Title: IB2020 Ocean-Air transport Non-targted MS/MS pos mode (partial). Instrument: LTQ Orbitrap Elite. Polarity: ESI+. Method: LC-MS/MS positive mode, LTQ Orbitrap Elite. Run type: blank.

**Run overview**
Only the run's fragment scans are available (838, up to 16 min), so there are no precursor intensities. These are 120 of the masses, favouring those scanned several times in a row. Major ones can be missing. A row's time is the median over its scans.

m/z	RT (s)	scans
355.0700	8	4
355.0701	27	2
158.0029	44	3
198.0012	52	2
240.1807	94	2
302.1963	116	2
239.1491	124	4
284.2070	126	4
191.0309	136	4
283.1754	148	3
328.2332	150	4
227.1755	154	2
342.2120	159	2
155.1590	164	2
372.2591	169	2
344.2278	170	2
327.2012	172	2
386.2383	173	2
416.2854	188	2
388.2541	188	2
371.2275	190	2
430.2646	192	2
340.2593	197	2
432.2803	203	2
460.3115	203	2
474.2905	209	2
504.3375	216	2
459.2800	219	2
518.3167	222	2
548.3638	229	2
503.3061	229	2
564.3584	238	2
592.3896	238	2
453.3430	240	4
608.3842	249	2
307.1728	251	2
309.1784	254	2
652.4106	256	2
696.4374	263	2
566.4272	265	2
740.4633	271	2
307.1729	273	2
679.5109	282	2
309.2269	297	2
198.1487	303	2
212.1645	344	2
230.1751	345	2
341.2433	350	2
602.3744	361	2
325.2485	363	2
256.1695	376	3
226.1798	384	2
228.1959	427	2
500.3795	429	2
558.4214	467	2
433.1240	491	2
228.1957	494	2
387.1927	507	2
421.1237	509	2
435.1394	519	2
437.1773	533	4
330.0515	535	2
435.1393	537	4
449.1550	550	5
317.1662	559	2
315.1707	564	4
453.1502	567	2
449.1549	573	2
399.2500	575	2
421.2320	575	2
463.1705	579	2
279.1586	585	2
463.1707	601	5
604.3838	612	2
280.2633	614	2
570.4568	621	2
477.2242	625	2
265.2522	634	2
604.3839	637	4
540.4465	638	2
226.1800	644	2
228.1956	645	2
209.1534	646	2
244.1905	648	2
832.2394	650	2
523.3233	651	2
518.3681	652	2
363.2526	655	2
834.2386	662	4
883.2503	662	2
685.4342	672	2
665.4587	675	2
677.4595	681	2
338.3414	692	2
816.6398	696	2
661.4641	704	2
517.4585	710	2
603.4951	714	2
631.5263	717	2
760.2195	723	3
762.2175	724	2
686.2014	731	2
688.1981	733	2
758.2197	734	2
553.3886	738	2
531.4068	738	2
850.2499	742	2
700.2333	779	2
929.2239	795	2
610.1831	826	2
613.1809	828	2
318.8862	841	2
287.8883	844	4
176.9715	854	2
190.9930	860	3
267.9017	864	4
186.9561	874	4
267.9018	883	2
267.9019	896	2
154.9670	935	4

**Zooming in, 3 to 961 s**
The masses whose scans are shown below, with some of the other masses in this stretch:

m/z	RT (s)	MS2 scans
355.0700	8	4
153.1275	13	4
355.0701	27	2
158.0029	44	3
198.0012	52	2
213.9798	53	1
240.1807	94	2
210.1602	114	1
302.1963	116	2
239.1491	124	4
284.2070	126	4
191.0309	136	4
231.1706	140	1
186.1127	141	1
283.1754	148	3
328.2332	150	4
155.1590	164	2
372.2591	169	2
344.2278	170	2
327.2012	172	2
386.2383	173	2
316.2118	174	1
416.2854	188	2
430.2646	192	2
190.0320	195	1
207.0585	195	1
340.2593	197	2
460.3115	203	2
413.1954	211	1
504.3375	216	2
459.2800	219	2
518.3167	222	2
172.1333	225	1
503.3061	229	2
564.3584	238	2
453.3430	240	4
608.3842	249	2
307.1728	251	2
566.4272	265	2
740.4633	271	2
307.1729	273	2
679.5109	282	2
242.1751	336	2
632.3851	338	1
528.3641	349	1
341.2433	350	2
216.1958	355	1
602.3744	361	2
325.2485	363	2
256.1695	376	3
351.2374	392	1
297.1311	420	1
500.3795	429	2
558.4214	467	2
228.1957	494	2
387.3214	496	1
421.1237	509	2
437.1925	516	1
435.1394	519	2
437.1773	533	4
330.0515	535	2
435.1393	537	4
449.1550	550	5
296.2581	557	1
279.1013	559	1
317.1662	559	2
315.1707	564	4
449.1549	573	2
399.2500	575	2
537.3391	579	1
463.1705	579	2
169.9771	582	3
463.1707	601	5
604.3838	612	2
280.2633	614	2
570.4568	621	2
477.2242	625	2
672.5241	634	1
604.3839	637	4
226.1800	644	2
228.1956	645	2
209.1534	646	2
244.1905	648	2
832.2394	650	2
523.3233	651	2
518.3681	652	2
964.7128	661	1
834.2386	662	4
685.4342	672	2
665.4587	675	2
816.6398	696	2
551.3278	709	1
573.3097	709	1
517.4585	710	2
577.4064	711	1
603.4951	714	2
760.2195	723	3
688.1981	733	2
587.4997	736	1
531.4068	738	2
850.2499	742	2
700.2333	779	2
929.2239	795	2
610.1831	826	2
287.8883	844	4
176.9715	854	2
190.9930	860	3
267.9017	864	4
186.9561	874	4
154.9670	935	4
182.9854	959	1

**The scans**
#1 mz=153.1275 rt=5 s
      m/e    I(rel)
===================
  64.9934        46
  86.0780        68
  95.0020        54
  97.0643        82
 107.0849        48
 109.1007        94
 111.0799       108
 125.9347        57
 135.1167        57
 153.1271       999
The ion is C10H17O+. (p = 0.99).
Fragment ions:
m/z 153.1271 C10H17O+ precursor
m/z 135.1167 C10H15+ (H2O lost)
m/z 111.0799 C7H11O+ (C3H6 lost)
m/z 109.1007 C8H13+ (C2H4O lost)
m/z 107.0849 C8H11+ (C2H6O lost)
m/z 97.0643 C6H9O+ (C4H8 lost)
Structure candidates for C10H16O [M+H]+, most likely first:
Pulegone, CC(C)=C1CCC(C)CC1=O: 0.36
2-Pentyl-2-cyclopenten-1-one, CCCCCC1=CCCC1=O: 0.07
something else: 0.57

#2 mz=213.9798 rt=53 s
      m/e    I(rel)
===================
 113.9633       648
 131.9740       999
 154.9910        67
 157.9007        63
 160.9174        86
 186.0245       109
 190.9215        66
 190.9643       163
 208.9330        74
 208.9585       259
Likely inorganic or metal-containing ion. (p = 0.80)

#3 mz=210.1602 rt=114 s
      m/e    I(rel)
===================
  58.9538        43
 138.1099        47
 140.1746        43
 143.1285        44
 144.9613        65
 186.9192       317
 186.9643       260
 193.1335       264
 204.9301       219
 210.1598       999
Precursor loses NH3 to 193.1335. Formula: undetermined. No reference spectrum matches.

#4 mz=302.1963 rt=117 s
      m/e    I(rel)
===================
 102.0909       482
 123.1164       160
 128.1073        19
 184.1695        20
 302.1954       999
Ion C15H28NO5+, likely [M+H]+ of C15H27NO5; structure open. (p = 0.97).
Fragment ions:
m/z 302.1954 C15H28NO5+ precursor
m/z 184.1695 C11H22NO+ (C4H6O4 lost)
m/z 123.1164 C9H15+ (C6H13NO5 lost)
m/z 102.0909 C5H12NO+
Structure candidates for C15H27NO5 [M+H]+, most likely first:
CC1(C)CC(OC(=O)CCC(=O)O)CC(C)(C)N1CCO: 0.61
CC1(C)CC(O)CC(C)(C)N1CCOC(=O)CCC(=O)O: 0.05
CCON1C(C)(C)CC(OC(=O)CCC(=O)O)CC1(C)C: 0.04
CC(O)N1C(C)(C)CC(OC(=O)CCC(=O)O)CC1(C)C: 0.03
something else: 0.27

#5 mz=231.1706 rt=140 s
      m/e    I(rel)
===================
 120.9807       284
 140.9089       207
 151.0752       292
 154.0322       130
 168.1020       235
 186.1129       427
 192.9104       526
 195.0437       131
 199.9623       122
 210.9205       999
The ion is C11H23N2O3+. A better scan would help confirm this.

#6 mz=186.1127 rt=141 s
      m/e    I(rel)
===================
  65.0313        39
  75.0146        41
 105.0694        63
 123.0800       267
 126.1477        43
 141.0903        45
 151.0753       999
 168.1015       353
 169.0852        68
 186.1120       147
The ion is C9H16NO3+. (p = 1.00).
Fragment ions:
m/z 186.1120 C9H16NO3+ precursor
m/z 169.0852 C9H13O3+ (NH3 lost)
m/z 168.1015 C9H14NO2+ (H2O lost)
m/z 151.0753 C9H11O2+ (H2O + NH3 lost)
m/z 141.0903 C8H13O2+ (CH3NO lost)
m/z 123.0800 C8H11O+ (CH5NO2 lost)
m/z 105.0694 C8H9+

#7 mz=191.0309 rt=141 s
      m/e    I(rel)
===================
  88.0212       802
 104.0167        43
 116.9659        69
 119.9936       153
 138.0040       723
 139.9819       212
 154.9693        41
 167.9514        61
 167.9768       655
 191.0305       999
Best ion formula, uncertain: C6H11N2OS2+. The call may need more than this one scan. (p = 0.84).
Fragment ions:
m/z 191.0305 C6H11N2OS2+ precursor
m/z 138.0040 C3H8NOS2+ (C3H3N lost)
m/z 119.9936 C3H6NS2+ (C3H5NO lost)
m/z 104.0167 C3H6NOS+ (C3H5NS lost)
m/z 88.0212 C3H6NS+ (C3H5NOS lost)

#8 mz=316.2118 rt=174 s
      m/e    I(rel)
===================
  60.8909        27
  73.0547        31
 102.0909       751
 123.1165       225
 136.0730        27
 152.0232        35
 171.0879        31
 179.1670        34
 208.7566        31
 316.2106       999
Ion C16H30NO5+, likely [M+H]+ of C16H29NO5; structure open. A better scan would help confirm this. (p = 0.84).
Fragment ions:
m/z 316.2106 C16H30NO5+ precursor
m/z 123.1165 C9H15+ (C7H15NO5 lost)
m/z 102.0909 C5H12NO+
Structure candidates for C16H29NO5 [M+H]+, most likely first:
COC(=O)CCC(=O)OCCN1C(C)(C)CC(O)CC1(C)C: 0.09
CC1(C)CC(OC(=O)CCCC(=O)O)CC(C)(C)N1CCO (in silico): 0.03
something else: 0.88

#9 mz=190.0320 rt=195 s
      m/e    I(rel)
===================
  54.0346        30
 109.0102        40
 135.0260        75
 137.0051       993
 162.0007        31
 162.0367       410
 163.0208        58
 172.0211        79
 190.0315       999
The ion is C10H8NOS+. (p = 0.99).
Fragment ions:
m/z 190.0315 C10H8NOS+ precursor
m/z 172.0211 C10H6NS+ (H2O lost)
m/z 163.0208 C9H7OS+ (HCN lost)
m/z 162.0367 C9H8NS+ (CO lost)
m/z 137.0051 C7H5OS+ (C3H3N lost)
m/z 135.0260 C8H7S+ (C2HNO lost)
m/z 109.0102 C6H5S+ (C4H3NO lost)

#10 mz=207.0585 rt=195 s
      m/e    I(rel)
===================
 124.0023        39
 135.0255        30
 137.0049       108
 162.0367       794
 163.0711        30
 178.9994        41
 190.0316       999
The ion is C10H11N2OS+. (p = 1.00).
Fragment ions:
m/z 190.0316 C10H8NOS+ (NH3 lost)
m/z 162.0367 C9H8NS+ (CH3NO lost)
m/z 137.0049 C7H5OS+ (C3H6N2 lost)

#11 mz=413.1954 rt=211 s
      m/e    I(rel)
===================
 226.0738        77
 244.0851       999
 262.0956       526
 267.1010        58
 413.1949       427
Formula: undetermined. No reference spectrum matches.

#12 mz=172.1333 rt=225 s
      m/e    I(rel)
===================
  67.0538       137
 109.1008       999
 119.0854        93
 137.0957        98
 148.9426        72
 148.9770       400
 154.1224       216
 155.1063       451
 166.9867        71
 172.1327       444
The ion is C9H18NO2+. (p = 1.00). Likely class: Lactones.
Fragment ions:
m/z 172.1327 C9H18NO2+ precursor
m/z 155.1063 C9H15O2+ (NH3 lost)
m/z 154.1224 C9H16NO+ (H2O lost)
m/z 137.0957 C9H13O+ (H2O + NH3 lost)
m/z 119.0854 C9H11+ (2 H2O + NH3 lost)
m/z 109.1008 C8H13+ (CH5NO2 lost)
m/z 67.0538 C5H7+ (C4H11NO2 lost)

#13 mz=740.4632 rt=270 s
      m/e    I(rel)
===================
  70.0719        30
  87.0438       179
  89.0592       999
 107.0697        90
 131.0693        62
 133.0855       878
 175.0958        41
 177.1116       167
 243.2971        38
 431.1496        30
[M+NH4]+ of C32H66O17, probably HO-PEG16-OH, OCCOCCOCCOCCOCCOCCOCCOCCOCCOCCOCCOCCOCCOCCOCCOCCO. (p = 0.82). Likely class: Organooxygen compounds.
Fragment ions:
m/z 177.1116 C8H17O4+
m/z 175.0958 C8H15O4+
m/z 133.0855 C6H13O3+
m/z 131.0693 C6H11O3+
m/z 107.0697 C4H11O3+
m/z 89.0592 C4H9O2+
m/z 87.0438 C4H7O2+
Structure candidates for C32H66O17 [M+NH4]+, most likely first:
HO-PEG16-OH, OCCOCCOCCOCCOCCOCCOCCOCCOCCOCCOCCOCCOCCOCCOCCOCCO: 0.82
something else: 0.18

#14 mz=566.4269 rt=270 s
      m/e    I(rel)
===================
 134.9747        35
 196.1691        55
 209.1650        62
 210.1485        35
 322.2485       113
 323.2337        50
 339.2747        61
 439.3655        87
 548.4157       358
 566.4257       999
Best ion formula, uncertain: C30H56N5O5+. (p = 0.79).
Fragment ions:
m/z 566.4257 C30H56N5O5+ precursor
m/z 548.4157 C30H54N5O4+ (H2O lost)
m/z 339.2747 C18H35N4O2+
m/z 322.2485 C18H32N3O2+
m/z 210.1485 C12H20NO2+
m/z 209.1650 C12H21N2O+
m/z 196.1691 C12H22NO+

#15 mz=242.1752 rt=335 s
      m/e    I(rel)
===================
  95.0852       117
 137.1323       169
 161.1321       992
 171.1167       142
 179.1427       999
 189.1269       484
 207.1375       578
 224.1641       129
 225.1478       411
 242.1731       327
The ion is C13H24NO3+. (p = 0.99).
Fragment ions:
m/z 242.1731 C13H24NO3+ precursor
m/z 225.1478 C13H21O3+ (NH3 lost)
m/z 224.1641 C13H22NO2+ (H2O lost)
m/z 207.1375 C13H19O2+ (H2O + NH3 lost)
m/z 189.1269 C13H17O+ (2 H2O + NH3 lost)
m/z 179.1427 C12H19O+ (CH5NO2 lost)
m/z 171.1167 C13H15+
m/z 161.1321 C12H17+
m/z 137.1323 C10H17+ (C3H7NO3 lost)
m/z 95.0852 C7H11+ (C6H13NO3 lost)

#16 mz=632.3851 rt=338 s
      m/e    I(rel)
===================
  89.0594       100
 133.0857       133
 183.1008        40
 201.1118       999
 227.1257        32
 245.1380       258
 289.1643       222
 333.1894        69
Ion C28H58NO14+, likely [M+NH4]+ of C28H54O14; structure open. (p = 0.96).
Fragment ions:
m/z 333.1894 C16H29O7+
m/z 289.1643 C14H25O6+
m/z 245.1380 C12H21O5+
m/z 201.1118 C10H17O4+
m/z 183.1008 C10H15O3+
m/z 133.0857 C6H13O3+
m/z 89.0594 C4H9O2+
Structure candidates for C28H54O14 [M+NH4]+, most likely first:
O=C(CCCCCCC(=O)OCCOCCOCCOCCOCCO)OCCOCCOCCOCCOCCO (in silico): 0.13
O=C(O)CCCCCCC(=O)OCCOCCOCCOCCOCCOCCOCCOCCOCCOCCO (in silico): 0.06
something else: 0.81

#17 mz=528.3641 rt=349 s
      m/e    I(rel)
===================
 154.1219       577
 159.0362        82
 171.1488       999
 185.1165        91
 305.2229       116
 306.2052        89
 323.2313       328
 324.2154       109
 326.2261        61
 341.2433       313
Tentative formulas, best first: C27H50N3O7+, score 0.14. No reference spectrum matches.

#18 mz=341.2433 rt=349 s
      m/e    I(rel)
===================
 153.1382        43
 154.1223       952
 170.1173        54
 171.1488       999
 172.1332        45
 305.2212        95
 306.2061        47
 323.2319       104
The ion is C18H33N2O4+. (p = 0.99).
Fragment ions:
m/z 323.2319 C18H31N2O3+ (H2O lost)
m/z 306.2061 C18H28NO3+ (H2O + NH3 lost)
m/z 305.2212 C18H29N2O2+ (2 H2O lost)
m/z 172.1332 C9H18NO2+ (C9H15NO2 lost)
m/z 171.1488 C9H19N2O+ (C9H14O3 lost)
m/z 170.1173 C9H16NO2+ (C9H17NO2 lost)
m/z 154.1223 C9H16NO+ (C9H17NO3 lost)
m/z 153.1382 C9H17N2+ (C9H16O4 lost)

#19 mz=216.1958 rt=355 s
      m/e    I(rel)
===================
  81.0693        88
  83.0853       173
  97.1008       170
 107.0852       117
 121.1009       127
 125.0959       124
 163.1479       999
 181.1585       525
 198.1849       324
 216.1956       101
The ion is C12H26NO2+. (p = 1.00).
Fragment ions:
m/z 216.1956 C12H26NO2+ precursor
m/z 198.1849 C12H24NO+ (H2O lost)
m/z 181.1585 C12H21O+ (H2O + NH3 lost)
m/z 163.1479 C12H19+ (2 H2O + NH3 lost)
m/z 121.1009 C9H13+
m/z 107.0852 C8H11+
m/z 97.1008 C7H13+ (C5H13NO2 lost)
m/z 83.0853 C6H11+ (C6H15NO2 lost)
m/z 81.0693 C6H9+

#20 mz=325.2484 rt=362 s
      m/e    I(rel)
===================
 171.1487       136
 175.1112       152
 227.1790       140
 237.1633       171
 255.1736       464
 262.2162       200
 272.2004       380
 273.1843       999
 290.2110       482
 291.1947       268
Best ion formula, uncertain: C18H33N2O3+. A better scan would help confirm this. (p = 0.73).
Fragment ions:
m/z 290.2110 C18H28NO2+ (H2O + NH3 lost)
m/z 272.2004 C18H26NO+ (2 H2O + NH3 lost)
m/z 262.2162 C17H28NO+ (CH5NO2 lost)
m/z 227.1790 C17H23+
m/z 175.1112 C12H15O+
m/z 171.1487 C9H19N2O+ (C9H14O2 lost)

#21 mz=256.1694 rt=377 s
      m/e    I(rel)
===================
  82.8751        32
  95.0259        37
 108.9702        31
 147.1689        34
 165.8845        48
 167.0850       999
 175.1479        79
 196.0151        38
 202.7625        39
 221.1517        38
The ion is C17H22NO+. (p = 1.00). Likely class: Benzene and substituted derivatives.
Fragment ions:
m/z 175.1479 C13H19+ (C4H3NO lost)
m/z 167.0850 C13H11+ (C4H11NO lost)

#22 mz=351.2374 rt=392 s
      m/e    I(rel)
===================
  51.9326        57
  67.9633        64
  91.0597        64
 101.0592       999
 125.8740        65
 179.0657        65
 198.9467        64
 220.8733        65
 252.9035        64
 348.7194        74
Best ion formula, uncertain: C17H35O7+. This ion alone may not settle the call. (p = 0.89).
Fragment ions:
m/z 101.0592 C5H9O2+

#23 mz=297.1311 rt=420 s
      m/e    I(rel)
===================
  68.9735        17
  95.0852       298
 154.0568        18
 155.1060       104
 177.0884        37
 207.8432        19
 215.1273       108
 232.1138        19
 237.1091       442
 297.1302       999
Ion C13H22NaO6+, likely [M+Na]+ of C13H22O6; structure open. (p = 0.99). Likely class: Carboxylic acids and derivatives.
Fragment ions:
m/z 297.1302 C13H22NaO6+ precursor
m/z 237.1091 C11H18NaO4+ (C2H4O2 lost)
m/z 215.1273 C11H19O4+ (C2H3NaO2 lost)
m/z 177.0884 C9H14NaO2+ (C4H8O4 lost)
m/z 155.1060 C9H15O2+ (C4H7NaO4 lost)
m/z 95.0852 C7H11+
Structure candidates for C13H22O6 [M+Na]+, most likely first:
4,7-diacetyloxyheptyl acetate, CC(=O)OCCCC(CCCOC(C)=O)OC(C)=O: 0.04
2,2-bis(acetyloxymethyl)pentyl acetate, CCCC(COC(C)=O)(COC(C)=O)COC(C)=O: 0.04
(3,5-diacetyloxy-2,4-dimethylpentyl) acetate, CC(=O)OCC(C)C(OC(C)=O)C(C)COC(C)=O: 0.04
CCCCC(OC(C)=O)C(COC(C)=O)OC(C)=O (in silico): 0.03
something else: 0.85

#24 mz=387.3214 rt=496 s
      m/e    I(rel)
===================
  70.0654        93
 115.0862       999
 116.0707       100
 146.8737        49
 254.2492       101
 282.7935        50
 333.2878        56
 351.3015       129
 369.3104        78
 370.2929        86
Best ion formula, uncertain: C21H43N2O4+. A better scan would help confirm this. (p = 0.78).
Fragment ions:
m/z 370.2929 C21H40NO4+ (NH3 lost)
m/z 369.3104 C21H41N2O3+ (H2O lost)
m/z 333.2878 C21H37N2O+ (3 H2O lost)
m/z 116.0707 C5H10NO2+
m/z 115.0862 C5H11N2O+
m/z 70.0654 C4H8N+

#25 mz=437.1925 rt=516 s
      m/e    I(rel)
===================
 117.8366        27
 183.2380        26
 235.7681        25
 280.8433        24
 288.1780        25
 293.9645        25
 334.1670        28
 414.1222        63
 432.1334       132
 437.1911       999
The ion is C24H30NaO6+. This ion alone may not settle the call.

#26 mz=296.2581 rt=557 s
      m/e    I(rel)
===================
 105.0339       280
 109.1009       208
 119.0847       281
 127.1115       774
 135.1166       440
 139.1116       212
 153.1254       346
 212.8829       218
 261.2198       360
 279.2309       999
The ion is C18H34NO2+. (p = 0.98).
Fragment ions:
m/z 279.2309 C18H31O2+ (NH3 lost)
m/z 261.2198 C18H29O+ (H2O + NH3 lost)
m/z 139.1116 C9H15O+ (C9H19NO lost)
m/z 135.1166 C10H15+ (C8H19NO2 lost)
m/z 127.1115 C8H15O+ (C10H19NO lost)
m/z 119.0847 C9H11+
m/z 109.1009 C8H13+ (C10H21NO2 lost)
m/z 105.0339 C7H5O+

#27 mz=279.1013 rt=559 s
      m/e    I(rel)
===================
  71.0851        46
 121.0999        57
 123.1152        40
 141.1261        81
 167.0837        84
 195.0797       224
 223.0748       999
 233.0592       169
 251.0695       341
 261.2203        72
Ion C18H15O3+, likely [M+H]+ of C18H14O3; structure open. (p = 0.80).
Fragment ions:
m/z 251.0695 C16H11O3+ (C2H4 lost)
m/z 233.0592 C16H9O2+ (C2H6O lost)
m/z 223.0748 C15H11O2+ (C3H4O lost)
m/z 195.0797 C14H11O+ (C4H4O2 lost)
Structure candidates, most likely first:
2-ethoxy-3-phenylnaphthalene-1,4-dione, CCOC1=C(c2ccccc2)C(=O)c2ccccc2C1=O as [M+H]+: 0.49
2-ethoxy-6-phenylnaphthalene-1,4-dione, CCOC1=CC(=O)c2cc(-c3ccccc3)ccc2C1=O as [M+H]+: 0.07
ethyl 2-[3-(2-hydroxyphenyl)prop-2-enoyl]benzoate, CCOC(=O)c1ccccc1C(=O)C=Cc1ccccc1O as [M+H-H2O]+: 0.04
CCOC1=C(c2ccccc2)C(=O)C(=O)c2ccccc21 as [M+H]+ (in silico): 0.03
something else: 0.37

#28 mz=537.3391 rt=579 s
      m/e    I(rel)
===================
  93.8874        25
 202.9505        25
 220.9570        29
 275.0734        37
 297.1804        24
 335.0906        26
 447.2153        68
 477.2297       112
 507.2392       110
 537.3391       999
The ion is C28H50NaO8+. This ion alone may not settle the call.

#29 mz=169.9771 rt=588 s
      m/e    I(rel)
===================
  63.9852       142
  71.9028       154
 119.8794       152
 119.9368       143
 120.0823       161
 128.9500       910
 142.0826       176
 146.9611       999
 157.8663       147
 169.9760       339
Likely iron adduct ion: FeC4H6N2O2+. A better scan would help confirm this. (p = 0.94)

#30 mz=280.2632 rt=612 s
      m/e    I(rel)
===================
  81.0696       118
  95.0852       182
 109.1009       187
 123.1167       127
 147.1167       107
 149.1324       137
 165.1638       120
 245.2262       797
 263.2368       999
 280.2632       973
The ion is C18H34NO+. (p = 1.00).
Fragment ions:
m/z 280.2632 C18H34NO+ precursor
m/z 263.2368 C18H31O+ (NH3 lost)
m/z 245.2262 C18H29+ (H2O + NH3 lost)
m/z 165.1638 C12H21+ (C6H13NO lost)
m/z 149.1324 C11H17+ (C7H17NO lost)
m/z 147.1167 C11H15+
m/z 123.1167 C9H15+ (C9H19NO lost)
m/z 109.1009 C8H13+ (C10H21NO lost)
m/z 95.0852 C7H11+ (C11H23NO lost)
m/z 81.0696 C6H9+ (C12H25NO lost)

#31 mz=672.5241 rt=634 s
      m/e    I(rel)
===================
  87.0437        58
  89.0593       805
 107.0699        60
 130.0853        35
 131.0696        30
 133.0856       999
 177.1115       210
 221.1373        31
Ion C34H74NO11+, likely [M+NH4]+ of C34H70O11; structure open. (p = 0.90). Likely class: Organooxygen compounds.
Fragment ions:
m/z 177.1115 C8H17O4+
m/z 133.0856 C6H13O3+
m/z 107.0699 C4H11O3+
m/z 89.0593 C4H9O2+
m/z 87.0437 C4H7O2+
Structure candidates for C34H70O11 [M+NH4]+, most likely first:
CCCCCCCCCCCCCCOCCOCCOCCOCCOCCOCCOCCOCCOCCOCCO: 0.28
CCCCCCCCCCCCC(C)OCCOCCOCCOCCOCCOCCOCCOCCOCCOCCO (in silico): 0.05
something else: 0.67

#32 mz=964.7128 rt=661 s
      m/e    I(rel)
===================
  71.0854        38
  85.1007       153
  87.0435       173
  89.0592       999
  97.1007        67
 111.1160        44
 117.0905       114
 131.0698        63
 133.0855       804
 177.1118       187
Ion C48H102NO17+, likely [M+NH4]+ of C48H98O17; structure open. (p = 0.95).
Fragment ions:
m/z 177.1118 C8H17O4+
m/z 133.0855 C6H13O3+
m/z 131.0698 C6H11O3+
m/z 117.0905 C6H13O2+
m/z 111.1160 C8H15+
m/z 97.1007 C7H13+
m/z 89.0592 C4H9O2+
m/z 87.0435 C4H7O2+
m/z 85.1007 C6H13+

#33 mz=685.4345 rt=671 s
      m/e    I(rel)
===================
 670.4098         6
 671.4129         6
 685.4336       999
The ion is C42H63NaO4P+. This ion alone may not settle the call.

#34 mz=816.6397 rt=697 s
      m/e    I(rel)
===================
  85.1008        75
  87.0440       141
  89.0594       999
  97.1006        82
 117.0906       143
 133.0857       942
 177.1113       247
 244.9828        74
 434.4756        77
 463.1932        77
Ion C42H90NO13+, likely [M+NH4]+ of C42H86O13; structure open. (p = 0.91). Likely class: Organooxygen compounds.
Fragment ions:
m/z 177.1113 C8H17O4+
m/z 133.0857 C6H13O3+
m/z 117.0906 C6H13O2+
m/z 97.1006 C7H13+
m/z 89.0594 C4H9O2+
m/z 87.0440 C4H7O2+
m/z 85.1008 C6H13+
Structure candidates for C42H86O13 [M+NH4]+, most likely first:
CCCCCCCCCCCCCCCCCCOCCOCCOCCOCCOCCOCCOCCOCCOCCOCCOCCOCCO: 0.48
CCCCCCCCC(CCCCCCCC)COCCOCCOCCOCCOCCOCCOCCOCCOCCOCCOCCOCCO: 0.03
something else: 0.49

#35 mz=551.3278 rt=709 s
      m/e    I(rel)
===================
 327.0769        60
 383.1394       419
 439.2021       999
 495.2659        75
[M+H]+ of C34H47O4P; best candidate, uncertain: bis(2,4-ditert-butylphenyl) phenyl phosphate, CC(C)(C)c1ccc(OP(=O)(Oc2ccccc2)Oc2ccc(C(C)(C)C)cc2C(C)(C)C)c(C(C)(C)C)c1. (p = 0.54). Likely class: Organic phosphoric acids and derivatives.
Fragment ions:
m/z 495.2659 C30H40O4P+ (C4H8 lost)
m/z 439.2021 C26H32O4P+ (C8H16 lost)
m/z 383.1394 C22H24O4P+ (C12H24 lost)
m/z 327.0769 C18H16O4P+
Structure candidates for C34H47O4P [M+H]+, most likely first:
bis(2,4-ditert-butylphenyl) phenyl phosphate, CC(C)(C)c1ccc(OP(=O)(Oc2ccccc2)Oc2ccc(C(C)(C)C)cc2C(C)(C)C)c(C(C)(C)C)c1: 0.54
something else: 0.46

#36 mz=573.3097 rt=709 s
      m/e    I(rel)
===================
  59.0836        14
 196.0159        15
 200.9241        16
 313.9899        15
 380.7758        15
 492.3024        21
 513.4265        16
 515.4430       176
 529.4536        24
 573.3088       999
Comes out with scan 35, and the two masses fit one molecule, C34H47O4P, as [M+H]+ there and [M+Na]+ here. So this ion is probably C34H47NaO4P+.

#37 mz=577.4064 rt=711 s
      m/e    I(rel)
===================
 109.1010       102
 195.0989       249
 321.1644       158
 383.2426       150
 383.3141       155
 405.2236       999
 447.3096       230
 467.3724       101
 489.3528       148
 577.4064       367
Ion C32H58NaO7+, likely [M+Na]+ of C32H58O7; structure open. (p = 0.94). Likely class: Glycerolipids.
Fragment ions:
m/z 577.4064 C32H58NaO7+ precursor
m/z 489.3528 C28H50NaO5+ (C4H8O2 lost)
m/z 467.3724 C28H51O5+ (C4H7NaO2 lost)
m/z 405.2236 C21H34NaO6+ (C11H24O lost)
m/z 383.3141 C23H43O4+ (C9H15NaO3 lost)
m/z 383.2426 C21H35O6+ (C11H23NaO lost)
m/z 195.0989 C9H16NaO3+
m/z 109.1010 C8H13+

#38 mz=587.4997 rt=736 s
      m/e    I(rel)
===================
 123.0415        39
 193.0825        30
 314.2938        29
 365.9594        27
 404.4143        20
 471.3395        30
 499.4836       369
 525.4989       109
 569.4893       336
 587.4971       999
Best ion formula, uncertain: C36H68NaO4+. A better scan would help confirm this. (p = 0.71).
Fragment ions:
m/z 587.4971 C36H68NaO4+ precursor
m/z 569.4893 C36H66NaO3+ (H2O lost)
m/z 525.4989 C35H66NaO+ (CH2O3 lost)
m/z 193.0825 C9H14NaO3+
m/z 123.0415 C5H8NaO2+

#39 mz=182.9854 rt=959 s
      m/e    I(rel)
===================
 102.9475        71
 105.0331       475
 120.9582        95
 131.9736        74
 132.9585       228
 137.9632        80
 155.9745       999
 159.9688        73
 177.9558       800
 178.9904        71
Likely inorganic or metal-containing ion. (p = 0.80)

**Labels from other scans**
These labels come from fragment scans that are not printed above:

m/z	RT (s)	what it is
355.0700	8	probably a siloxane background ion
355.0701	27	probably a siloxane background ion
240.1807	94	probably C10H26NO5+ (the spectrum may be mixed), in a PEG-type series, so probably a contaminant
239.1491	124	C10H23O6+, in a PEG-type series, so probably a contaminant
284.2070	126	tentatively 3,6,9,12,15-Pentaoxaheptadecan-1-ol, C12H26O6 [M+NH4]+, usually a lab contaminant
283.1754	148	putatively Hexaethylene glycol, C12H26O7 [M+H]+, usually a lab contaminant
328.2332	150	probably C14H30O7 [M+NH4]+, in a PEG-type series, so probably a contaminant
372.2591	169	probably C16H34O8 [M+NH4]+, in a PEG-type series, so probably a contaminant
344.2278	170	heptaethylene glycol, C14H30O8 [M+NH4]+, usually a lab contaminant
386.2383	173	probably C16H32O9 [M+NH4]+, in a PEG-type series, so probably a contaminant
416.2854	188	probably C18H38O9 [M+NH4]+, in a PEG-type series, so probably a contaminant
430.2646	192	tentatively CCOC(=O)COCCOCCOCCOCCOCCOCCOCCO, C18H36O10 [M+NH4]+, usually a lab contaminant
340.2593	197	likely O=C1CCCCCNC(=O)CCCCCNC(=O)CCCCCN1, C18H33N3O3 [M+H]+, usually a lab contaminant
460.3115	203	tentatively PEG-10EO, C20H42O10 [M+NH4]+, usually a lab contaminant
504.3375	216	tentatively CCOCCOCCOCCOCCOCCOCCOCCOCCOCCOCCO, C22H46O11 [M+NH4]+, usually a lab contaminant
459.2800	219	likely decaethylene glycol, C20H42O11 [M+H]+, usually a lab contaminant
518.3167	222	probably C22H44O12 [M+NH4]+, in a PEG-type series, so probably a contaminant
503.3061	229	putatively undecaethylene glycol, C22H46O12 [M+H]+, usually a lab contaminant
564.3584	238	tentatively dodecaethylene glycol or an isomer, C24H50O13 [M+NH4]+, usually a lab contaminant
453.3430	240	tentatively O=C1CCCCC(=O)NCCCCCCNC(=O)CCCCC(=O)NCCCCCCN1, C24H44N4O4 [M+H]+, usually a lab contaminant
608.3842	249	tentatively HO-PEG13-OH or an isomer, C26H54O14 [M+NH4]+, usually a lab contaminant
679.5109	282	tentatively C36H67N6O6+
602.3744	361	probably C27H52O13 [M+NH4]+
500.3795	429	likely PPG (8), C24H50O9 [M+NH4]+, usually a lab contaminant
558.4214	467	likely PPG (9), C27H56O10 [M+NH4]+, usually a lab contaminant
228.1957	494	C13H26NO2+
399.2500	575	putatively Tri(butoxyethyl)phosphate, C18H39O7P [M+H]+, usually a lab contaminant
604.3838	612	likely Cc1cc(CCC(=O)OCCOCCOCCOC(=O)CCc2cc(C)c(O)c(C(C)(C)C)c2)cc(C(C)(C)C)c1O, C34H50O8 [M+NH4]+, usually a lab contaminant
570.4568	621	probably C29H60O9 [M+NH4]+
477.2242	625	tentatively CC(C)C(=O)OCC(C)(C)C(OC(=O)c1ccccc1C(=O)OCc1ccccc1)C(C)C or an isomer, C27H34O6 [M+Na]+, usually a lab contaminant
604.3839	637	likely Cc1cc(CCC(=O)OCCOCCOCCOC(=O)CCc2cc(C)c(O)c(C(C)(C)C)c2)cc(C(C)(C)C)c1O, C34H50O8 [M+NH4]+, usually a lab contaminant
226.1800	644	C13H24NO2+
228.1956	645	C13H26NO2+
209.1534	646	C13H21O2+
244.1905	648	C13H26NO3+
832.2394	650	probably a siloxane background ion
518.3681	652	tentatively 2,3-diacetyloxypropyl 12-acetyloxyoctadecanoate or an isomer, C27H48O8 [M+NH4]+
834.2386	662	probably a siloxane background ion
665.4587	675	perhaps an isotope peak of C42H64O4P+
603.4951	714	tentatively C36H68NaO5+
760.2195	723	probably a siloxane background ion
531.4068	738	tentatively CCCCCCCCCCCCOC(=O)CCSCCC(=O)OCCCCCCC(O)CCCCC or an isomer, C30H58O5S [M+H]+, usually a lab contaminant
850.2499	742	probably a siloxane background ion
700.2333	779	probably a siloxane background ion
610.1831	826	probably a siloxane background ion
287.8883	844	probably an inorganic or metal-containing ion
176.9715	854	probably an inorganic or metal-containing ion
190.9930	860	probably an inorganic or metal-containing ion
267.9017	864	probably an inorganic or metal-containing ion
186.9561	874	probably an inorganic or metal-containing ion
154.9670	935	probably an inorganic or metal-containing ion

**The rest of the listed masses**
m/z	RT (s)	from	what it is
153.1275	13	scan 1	C10H17O+
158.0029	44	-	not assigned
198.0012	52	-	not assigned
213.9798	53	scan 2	probably an inorganic or metal-containing ion
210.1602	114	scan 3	not assigned
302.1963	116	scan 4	probably C15H27NO5 [M+H]+
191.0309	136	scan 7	tentatively C6H11N2OS2+
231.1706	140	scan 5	probably C11H23N2O3+
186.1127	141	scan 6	C9H16NO3+
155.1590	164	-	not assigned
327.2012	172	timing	probably [M+H]+ of the molecule that gives 344.2278 (heptaethylene glycol), usually a lab contaminant
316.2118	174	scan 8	probably C16H29NO5 [M+H]+
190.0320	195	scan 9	C10H8NOS+
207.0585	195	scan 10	C10H11N2OS+
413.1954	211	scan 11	not assigned
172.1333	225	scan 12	C9H18NO2+
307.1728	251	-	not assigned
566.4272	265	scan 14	tentatively C30H56N5O5+
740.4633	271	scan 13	likely HO-PEG16-OH, C32H66O17 [M+NH4]+, usually a lab contaminant
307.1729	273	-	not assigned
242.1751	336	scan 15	C13H24NO3+
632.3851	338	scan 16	probably C28H54O14 [M+NH4]+
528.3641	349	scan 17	not assigned
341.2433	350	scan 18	C18H33N2O4+
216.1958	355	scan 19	C12H26NO2+
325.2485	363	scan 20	tentatively C18H33N2O3+
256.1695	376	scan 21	C17H22NO+
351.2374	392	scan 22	tentatively C17H35O7+
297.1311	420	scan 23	probably C13H22O6 [M+Na]+
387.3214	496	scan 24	tentatively C21H43N2O4+
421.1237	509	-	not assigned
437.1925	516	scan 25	probably C24H30NaO6+
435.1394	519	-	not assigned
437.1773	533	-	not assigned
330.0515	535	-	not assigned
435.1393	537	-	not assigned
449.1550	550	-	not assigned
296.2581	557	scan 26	C18H34NO2+
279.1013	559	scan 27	probably C18H14O3 [M+H]+
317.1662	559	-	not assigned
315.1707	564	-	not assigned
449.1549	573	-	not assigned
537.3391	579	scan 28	probably C28H50NaO8+
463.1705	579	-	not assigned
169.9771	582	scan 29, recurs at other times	probably an iron adduct ion (perhaps background, or a peak's tail)
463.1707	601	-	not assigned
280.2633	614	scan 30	C18H34NO+
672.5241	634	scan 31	probably C34H70O11 [M+NH4]+
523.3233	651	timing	probably [M+Na]+ of the molecule that gives 518.3681 (C27H48O8)
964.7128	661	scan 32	probably C48H98O17 [M+NH4]+
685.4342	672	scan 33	probably C42H63NaO4P+
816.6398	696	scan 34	probably C42H86O13 [M+NH4]+
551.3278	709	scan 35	tentatively bis(2,4-ditert-butylphenyl) phenyl phosphate, C34H47O4P [M+H]+, usually a lab contaminant
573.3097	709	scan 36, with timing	probably [M+Na]+ of the molecule that gives 551.3278 (tentatively bis(2,4-ditert-butylphenyl) phenyl phosphate), usually a lab contaminant
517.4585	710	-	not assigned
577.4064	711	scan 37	probably C32H58O7 [M+Na]+
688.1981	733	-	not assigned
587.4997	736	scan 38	tentatively C36H68NaO4+
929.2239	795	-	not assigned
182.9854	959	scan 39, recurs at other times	probably an inorganic or metal-containing ion (perhaps background, or a peak's tail)

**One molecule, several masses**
- At 170 s, 2 masses probably come from one molecule, heptaethylene glycol (C14H30O8), usually a lab contaminant: 344.2278 [M+NH4]+ and 327.2012 [M+H]+.
- At 652 s, 2 masses probably come from one molecule, tentatively 2,3-diacetyloxypropyl 12-acetyloxyoctadecanoate or an isomer (C27H48O8): 518.3681 [M+NH4]+ and 523.3233 [M+Na]+.
- At 709 s, 2 masses probably come from one molecule, tentatively bis(2,4-ditert-butylphenyl) phenyl phosphate (C34H47O4P), usually a lab contaminant: 551.3278 [M+H]+ and 573.3097 [M+Na]+.